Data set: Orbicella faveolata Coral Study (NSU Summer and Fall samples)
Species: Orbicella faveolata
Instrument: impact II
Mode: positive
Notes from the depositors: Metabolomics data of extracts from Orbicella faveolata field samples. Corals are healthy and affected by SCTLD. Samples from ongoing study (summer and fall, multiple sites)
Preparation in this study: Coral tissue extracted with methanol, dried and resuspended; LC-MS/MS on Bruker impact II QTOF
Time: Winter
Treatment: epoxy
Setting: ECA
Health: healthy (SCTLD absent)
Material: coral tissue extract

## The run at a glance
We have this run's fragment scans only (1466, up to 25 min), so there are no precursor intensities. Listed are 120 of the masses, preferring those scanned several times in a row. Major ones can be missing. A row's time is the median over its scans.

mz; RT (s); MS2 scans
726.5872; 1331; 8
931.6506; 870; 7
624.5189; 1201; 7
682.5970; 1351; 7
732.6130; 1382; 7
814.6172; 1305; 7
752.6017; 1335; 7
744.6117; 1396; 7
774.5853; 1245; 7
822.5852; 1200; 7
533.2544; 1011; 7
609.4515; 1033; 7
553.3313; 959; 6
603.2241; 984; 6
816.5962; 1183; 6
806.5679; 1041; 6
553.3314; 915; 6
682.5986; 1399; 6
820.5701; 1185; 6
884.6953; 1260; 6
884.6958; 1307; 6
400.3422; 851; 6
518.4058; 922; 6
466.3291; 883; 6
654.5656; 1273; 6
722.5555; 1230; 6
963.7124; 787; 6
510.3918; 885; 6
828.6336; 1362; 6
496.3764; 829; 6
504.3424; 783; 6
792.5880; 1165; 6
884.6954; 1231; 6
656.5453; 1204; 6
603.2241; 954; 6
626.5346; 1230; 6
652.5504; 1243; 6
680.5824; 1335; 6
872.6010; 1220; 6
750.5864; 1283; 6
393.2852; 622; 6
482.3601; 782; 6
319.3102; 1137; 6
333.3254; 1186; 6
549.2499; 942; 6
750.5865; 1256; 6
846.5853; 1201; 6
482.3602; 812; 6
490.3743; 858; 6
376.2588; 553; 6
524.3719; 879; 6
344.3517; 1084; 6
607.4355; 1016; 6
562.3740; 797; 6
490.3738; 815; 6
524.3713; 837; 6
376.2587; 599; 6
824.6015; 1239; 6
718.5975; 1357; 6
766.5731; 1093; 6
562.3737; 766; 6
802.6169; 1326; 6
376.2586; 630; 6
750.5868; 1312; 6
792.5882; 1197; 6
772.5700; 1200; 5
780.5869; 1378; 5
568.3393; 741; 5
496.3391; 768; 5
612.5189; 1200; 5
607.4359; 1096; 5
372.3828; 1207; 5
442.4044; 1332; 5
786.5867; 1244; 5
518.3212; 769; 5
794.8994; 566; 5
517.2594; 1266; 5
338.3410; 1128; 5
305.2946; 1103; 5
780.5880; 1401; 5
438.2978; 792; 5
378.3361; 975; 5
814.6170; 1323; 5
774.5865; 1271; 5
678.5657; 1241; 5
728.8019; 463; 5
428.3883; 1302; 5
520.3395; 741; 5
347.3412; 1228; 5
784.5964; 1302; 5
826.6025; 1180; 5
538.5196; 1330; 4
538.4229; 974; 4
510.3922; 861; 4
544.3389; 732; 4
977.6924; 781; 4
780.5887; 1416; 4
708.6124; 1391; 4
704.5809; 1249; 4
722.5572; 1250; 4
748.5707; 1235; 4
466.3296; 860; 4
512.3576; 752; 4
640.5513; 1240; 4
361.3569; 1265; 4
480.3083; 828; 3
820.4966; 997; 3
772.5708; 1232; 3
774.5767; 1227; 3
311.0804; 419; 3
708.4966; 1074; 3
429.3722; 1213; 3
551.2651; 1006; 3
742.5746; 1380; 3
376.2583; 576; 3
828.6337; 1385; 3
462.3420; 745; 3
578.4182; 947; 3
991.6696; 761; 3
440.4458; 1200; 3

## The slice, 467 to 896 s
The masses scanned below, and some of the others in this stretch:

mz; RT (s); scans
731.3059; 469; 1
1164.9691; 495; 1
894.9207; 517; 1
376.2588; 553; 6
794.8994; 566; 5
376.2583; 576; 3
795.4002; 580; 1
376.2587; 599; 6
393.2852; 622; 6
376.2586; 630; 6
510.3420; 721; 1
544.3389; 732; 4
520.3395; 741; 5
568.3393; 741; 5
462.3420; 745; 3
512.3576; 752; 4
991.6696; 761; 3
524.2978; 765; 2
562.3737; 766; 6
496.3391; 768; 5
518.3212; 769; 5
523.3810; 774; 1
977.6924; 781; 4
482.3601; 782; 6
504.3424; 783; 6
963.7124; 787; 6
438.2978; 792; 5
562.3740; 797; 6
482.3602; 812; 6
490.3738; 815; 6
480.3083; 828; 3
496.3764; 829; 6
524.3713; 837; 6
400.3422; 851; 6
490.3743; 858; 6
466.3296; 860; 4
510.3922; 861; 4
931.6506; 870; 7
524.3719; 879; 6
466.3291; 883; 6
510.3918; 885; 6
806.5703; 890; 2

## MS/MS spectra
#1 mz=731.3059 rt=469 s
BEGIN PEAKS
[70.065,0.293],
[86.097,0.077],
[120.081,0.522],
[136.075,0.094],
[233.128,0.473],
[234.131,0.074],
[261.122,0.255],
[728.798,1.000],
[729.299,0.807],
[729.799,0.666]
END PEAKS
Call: By mass alone: 120.081 C8H10N+, 86.097 C5H12N+, 70.065 C4H8N+. Often a marker: 120.081 (phenylalanine immonium), 70.065 (proline immonium); isomers are possible.

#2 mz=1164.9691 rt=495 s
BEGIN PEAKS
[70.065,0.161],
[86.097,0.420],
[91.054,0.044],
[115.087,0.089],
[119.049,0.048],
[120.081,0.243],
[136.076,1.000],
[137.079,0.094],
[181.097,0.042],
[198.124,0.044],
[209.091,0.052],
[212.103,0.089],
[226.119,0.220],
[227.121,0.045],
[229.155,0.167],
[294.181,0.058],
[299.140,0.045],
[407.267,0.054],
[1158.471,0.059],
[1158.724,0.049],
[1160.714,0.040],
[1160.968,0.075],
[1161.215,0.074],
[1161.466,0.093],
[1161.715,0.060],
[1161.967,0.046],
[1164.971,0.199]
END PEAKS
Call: By mass alone: 136.076 C8H10NO+, 120.081 C8H10N+, 115.087 C5H11N2O+, 86.097 C5H12N+, 70.065 C4H8N+. Often a marker: 136.076 (tyrosine immonium), 120.081 (phenylalanine immonium), 86.097 (leucine or isoleucine immonium); isomers are possible.

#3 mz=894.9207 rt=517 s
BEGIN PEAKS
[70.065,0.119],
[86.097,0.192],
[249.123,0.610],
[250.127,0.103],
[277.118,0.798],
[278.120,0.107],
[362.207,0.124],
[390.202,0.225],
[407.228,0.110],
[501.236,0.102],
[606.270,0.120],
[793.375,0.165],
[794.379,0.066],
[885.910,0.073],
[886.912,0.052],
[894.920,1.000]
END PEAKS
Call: By mass alone: 86.097 C5H12N+, 70.065 C4H8N+. Often a marker: 86.097 (leucine or isoleucine immonium); isomers are possible.

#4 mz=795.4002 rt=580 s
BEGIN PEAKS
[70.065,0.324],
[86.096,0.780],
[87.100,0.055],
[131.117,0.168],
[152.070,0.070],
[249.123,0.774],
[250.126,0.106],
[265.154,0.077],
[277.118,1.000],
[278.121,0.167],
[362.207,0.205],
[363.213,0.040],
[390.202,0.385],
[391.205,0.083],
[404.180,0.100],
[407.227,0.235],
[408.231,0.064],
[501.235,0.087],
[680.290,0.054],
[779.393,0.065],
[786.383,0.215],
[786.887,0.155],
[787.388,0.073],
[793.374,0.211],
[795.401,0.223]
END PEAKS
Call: By mass alone: 152.070 C8H10NO2+, 86.096 C5H12N+, 70.065 C4H8N+. Often a marker: 86.096 (leucine or isoleucine immonium), 70.065 (proline immonium); isomers are possible.

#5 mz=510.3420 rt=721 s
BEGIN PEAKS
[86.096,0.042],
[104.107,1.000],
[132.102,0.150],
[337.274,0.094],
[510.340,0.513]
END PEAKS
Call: Likely LDGCC 18:4, CCC=CCC=CCC=CCC=CCCCCC(=O)OCC(O)COC(OCC[N+](C)(C)C)C(=O)[O-] or a close isomer (C28H47NO7, [M+H]+). Confidence 0.77. Class: Fatty Acyls.
Peak assignments:
510.340 = C28H48NO7+ (precursor)
337.274 = C21H37O3+ (loss of C7H11NO4)
132.102 = C6H14NO2+
104.107 = C5H14NO+
86.096 = C5H12N+

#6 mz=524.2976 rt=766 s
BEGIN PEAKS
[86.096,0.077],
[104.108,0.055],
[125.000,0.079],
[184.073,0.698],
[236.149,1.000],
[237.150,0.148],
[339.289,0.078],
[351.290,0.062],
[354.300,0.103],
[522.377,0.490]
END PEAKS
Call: Tentatively the lipid PC 16:1;O (C24H46NO9P, [M+H]+). Confidence 0.81.
Peak assignments:
354.300 = C21H40NO3+ (loss of C3H7O6P)
351.290 = C22H39O3+ (loss of C2H8NO6P)
339.289 = C21H39O3+ (loss of C3H8NO6P)
236.149 = C10H22NO5+
125.000 = C2H6O4P+
86.096 = C5H12N+

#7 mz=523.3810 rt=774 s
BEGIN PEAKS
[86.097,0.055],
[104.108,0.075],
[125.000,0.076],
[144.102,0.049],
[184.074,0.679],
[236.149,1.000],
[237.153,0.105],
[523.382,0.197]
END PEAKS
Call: By mass alone: 104.108 C5H14NO+, 86.097 C5H12N+.

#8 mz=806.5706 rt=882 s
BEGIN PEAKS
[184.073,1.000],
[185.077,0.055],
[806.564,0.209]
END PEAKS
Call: Lipid PC 38:6 (C46H80NO8P, [M+H]+); chains and positions are not fixed. Confidence 0.96.

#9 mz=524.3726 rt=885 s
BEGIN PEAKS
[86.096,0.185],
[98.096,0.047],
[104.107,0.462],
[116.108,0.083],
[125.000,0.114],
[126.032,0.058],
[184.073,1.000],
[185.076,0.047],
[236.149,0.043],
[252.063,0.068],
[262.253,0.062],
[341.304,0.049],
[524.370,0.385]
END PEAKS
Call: Fragments are those of a lysophosphatidylcholine. Mass fits LPC 18:0, C26H54NO7P, as [M+H]+.
Peak assignments:
524.370 = C26H55NO7P+ (precursor)
341.304 = C21H41O3+ (loss of C5H14NO4P)
262.253 = C18H32N+
252.063 = C8H15NO6P+
126.032 = C2H9NO3P+
125.000 = C2H6O4P+
116.108 = C6H14NO+
104.107 = C5H14NO+
98.096 = C6H12N+
86.096 = C5H12N+

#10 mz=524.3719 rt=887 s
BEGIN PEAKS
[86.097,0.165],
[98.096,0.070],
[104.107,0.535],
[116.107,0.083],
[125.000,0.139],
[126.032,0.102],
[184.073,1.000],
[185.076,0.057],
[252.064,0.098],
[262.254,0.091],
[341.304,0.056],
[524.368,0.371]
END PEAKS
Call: Fragments are those of a lysophosphatidylcholine. Mass fits LPC 18:0, C26H54NO7P, as [M+H]+.
Peak assignments:
524.368 = C26H55NO7P+ (precursor)
341.304 = C21H41O3+ (loss of C5H14NO4P)
262.254 = C18H32N+
126.032 = C2H9NO3P+
125.000 = C2H6O4P+
116.107 = C6H14NO+
104.107 = C5H14NO+
98.096 = C6H12N+
86.097 = C5H12N+

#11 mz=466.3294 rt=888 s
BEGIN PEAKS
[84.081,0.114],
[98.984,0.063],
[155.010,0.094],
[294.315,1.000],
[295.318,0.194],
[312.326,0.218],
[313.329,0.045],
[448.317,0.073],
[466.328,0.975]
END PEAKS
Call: The ion is C23H49NO6P+. Confidence 1.00.
Peak assignments:
466.328 = C23H49NO6P+ (precursor)
448.317 = C23H47NO5P+ (loss of H2O)
312.326 = C20H42NO+ (loss of C3H7O5P)
294.315 = C20H40N+ (loss of C3H9O6P)
155.010 = C3H8O5P+
98.984 = H4O4P+
84.081 = C5H10N+

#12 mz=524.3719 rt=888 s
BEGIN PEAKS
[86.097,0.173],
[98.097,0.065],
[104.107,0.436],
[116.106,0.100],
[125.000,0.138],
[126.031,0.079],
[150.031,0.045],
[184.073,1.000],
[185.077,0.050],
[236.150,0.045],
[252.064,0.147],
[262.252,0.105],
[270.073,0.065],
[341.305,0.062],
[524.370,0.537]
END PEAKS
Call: Fragments are those of a lysophosphatidylcholine. Mass fits LPC 18:0, C26H54NO7P, as [M+H]+.
Peak assignments:
524.370 = C26H55NO7P+ (precursor)
341.305 = C21H41O3+ (loss of C5H14NO4P)
270.073 = C8H17NO7P+
262.252 = C18H32N+
252.064 = C8H15NO6P+
150.031 = C4H9NO3P+
126.031 = C2H9NO3P+
125.000 = C2H6O4P+
116.106 = C6H14NO+
104.107 = C5H14NO+
98.097 = C6H12N+
86.097 = C5H12N+

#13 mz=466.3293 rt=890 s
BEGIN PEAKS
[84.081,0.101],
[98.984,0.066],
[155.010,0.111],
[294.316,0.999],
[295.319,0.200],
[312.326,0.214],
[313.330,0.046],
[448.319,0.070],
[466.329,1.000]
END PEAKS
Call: The ion is C23H49NO6P+. Confidence 1.00. Class: Glycerophospholipids.
Peak assignments:
466.329 = C23H49NO6P+ (precursor)
448.319 = C23H47NO5P+ (loss of H2O)
312.326 = C20H42NO+ (loss of C3H7O5P)
294.316 = C20H40N+ (loss of C3H9O6P)
155.010 = C3H8O5P+
98.984 = H4O4P+
84.081 = C5H10N+

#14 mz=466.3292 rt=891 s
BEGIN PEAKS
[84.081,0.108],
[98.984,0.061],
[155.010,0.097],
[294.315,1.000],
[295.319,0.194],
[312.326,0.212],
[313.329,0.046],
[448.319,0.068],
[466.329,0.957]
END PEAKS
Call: Likely formula C23H48NO6P ([M+H]+, ion C23H49NO6P+). Confidence 0.97. Class: Glycerophospholipids.
Ranked candidates for C23H48NO6P [M+H]+:
CCCCCCCCC=CCCCCCCCCNCCOP(=O)(O)OCC(O)CO (in silico) 0.09
not listed 0.91
Peak assignments:
466.329 = C23H49NO6P+ (precursor)
448.319 = C23H47NO5P+ (loss of H2O)
312.326 = C20H42NO+ (loss of C3H7O5P)
294.315 = C20H40N+ (loss of C3H9O6P)
155.010 = C3H8O5P+
98.984 = H4O4P+
84.081 = C5H10N+

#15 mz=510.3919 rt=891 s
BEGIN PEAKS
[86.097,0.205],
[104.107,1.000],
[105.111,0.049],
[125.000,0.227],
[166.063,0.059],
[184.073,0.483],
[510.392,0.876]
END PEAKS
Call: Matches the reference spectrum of LPC O-18:0: C26H56NO6P, ion [M+H]+. Class: ether lysophosphatidylcholine.
Peak assignments:
510.392 = C26H57NO6P+ (precursor)
166.063 = C5H13NO3P+
125.000 = C2H6O4P+
104.107 = C5H14NO+
86.097 = C5H12N+

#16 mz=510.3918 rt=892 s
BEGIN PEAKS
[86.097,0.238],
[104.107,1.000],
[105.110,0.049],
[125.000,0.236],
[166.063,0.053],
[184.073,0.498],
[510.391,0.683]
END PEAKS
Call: [M+H]+ of LPC O-18:0, C26H56NO6P; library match, given at the level the spectrum supports. Belongs to ether lysophosphatidylcholine.
Peak assignments:
510.391 = C26H57NO6P+ (precursor)
166.063 = C5H13NO3P+
125.000 = C2H6O4P+
104.107 = C5H14NO+
86.097 = C5H12N+

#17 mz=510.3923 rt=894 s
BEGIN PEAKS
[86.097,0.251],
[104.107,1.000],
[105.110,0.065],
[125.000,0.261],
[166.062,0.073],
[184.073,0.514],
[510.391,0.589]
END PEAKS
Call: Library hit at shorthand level: LPC O-18:0 | C26H56NO6P | [M+H]+. Class: ether lysophosphatidylcholine.
Peak assignments:
510.391 = C26H57NO6P+ (precursor)
166.062 = C5H13NO3P+
125.000 = C2H6O4P+
104.107 = C5H14NO+
86.097 = C5H12N+

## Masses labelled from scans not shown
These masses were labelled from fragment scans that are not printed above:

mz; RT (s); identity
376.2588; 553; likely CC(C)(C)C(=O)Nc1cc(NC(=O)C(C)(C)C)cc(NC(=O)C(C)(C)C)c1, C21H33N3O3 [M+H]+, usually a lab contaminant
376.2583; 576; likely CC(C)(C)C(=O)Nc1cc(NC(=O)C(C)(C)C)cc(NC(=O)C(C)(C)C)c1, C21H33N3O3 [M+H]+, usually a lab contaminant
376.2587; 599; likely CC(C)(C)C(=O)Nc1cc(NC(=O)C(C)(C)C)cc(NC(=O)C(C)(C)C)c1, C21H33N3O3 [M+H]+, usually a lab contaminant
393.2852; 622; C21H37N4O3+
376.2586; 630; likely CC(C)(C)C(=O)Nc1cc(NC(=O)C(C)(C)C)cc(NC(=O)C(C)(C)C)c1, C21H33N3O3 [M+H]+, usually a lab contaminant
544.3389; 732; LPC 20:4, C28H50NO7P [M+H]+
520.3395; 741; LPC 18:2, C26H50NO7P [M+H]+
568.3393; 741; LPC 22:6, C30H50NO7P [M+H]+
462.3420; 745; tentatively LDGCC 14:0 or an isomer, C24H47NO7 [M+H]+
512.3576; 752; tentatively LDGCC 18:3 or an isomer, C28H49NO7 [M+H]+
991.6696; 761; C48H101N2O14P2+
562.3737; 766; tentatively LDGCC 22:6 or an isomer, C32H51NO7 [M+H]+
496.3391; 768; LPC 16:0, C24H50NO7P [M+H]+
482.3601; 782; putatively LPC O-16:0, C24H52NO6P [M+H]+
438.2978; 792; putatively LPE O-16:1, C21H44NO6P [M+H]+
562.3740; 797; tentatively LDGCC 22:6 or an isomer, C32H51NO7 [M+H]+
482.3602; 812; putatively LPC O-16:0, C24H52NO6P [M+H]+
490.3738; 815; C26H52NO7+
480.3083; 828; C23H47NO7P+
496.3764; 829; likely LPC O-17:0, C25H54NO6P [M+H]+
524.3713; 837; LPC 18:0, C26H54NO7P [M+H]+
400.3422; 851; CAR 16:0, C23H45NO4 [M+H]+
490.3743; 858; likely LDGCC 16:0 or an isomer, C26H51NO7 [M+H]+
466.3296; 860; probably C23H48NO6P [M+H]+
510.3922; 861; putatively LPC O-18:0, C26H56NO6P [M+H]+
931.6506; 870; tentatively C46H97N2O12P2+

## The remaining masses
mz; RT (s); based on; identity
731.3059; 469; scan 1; unknown
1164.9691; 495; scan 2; unknown
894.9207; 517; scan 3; unknown
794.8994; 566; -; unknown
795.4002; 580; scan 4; unknown
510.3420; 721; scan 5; likely LDGCC 18:4 or an isomer, C28H47NO7 [M+H]+
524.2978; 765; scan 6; tentatively PC 16:1;O, C24H46NO9P [M+H]+
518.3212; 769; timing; probably [M+Na]+ of the molecule that gives 496.3391 (LPC 16:0)
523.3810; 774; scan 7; unknown
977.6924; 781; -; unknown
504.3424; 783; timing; probably [M+Na]+ of the molecule that gives 482.3601 (putatively LPC O-16:0)
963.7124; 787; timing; probably [2M+H]+ of the molecule that gives 482.3601 (putatively LPC O-16:0)
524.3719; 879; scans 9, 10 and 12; LPC 18:0, C26H54NO7P [M+H]+
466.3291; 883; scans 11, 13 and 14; probably C23H48NO6P [M+H]+
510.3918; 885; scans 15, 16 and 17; putatively LPC O-18:0, C26H56NO6P [M+H]+
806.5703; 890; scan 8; PC 38:6, C46H80NO8P [M+H]+

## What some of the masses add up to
- At 768 s, 2 masses probably come from one molecule, LPC 16:0 (C24H50NO7P): 496.3391 [M+H]+ and 518.3212 [M+Na]+.
- At 782 s, 3 masses probably come from one molecule, putatively LPC O-16:0 (C24H52NO6P): 482.3601 [M+H]+, 504.3424 [M+Na]+ and 963.7124 [2M+H]+.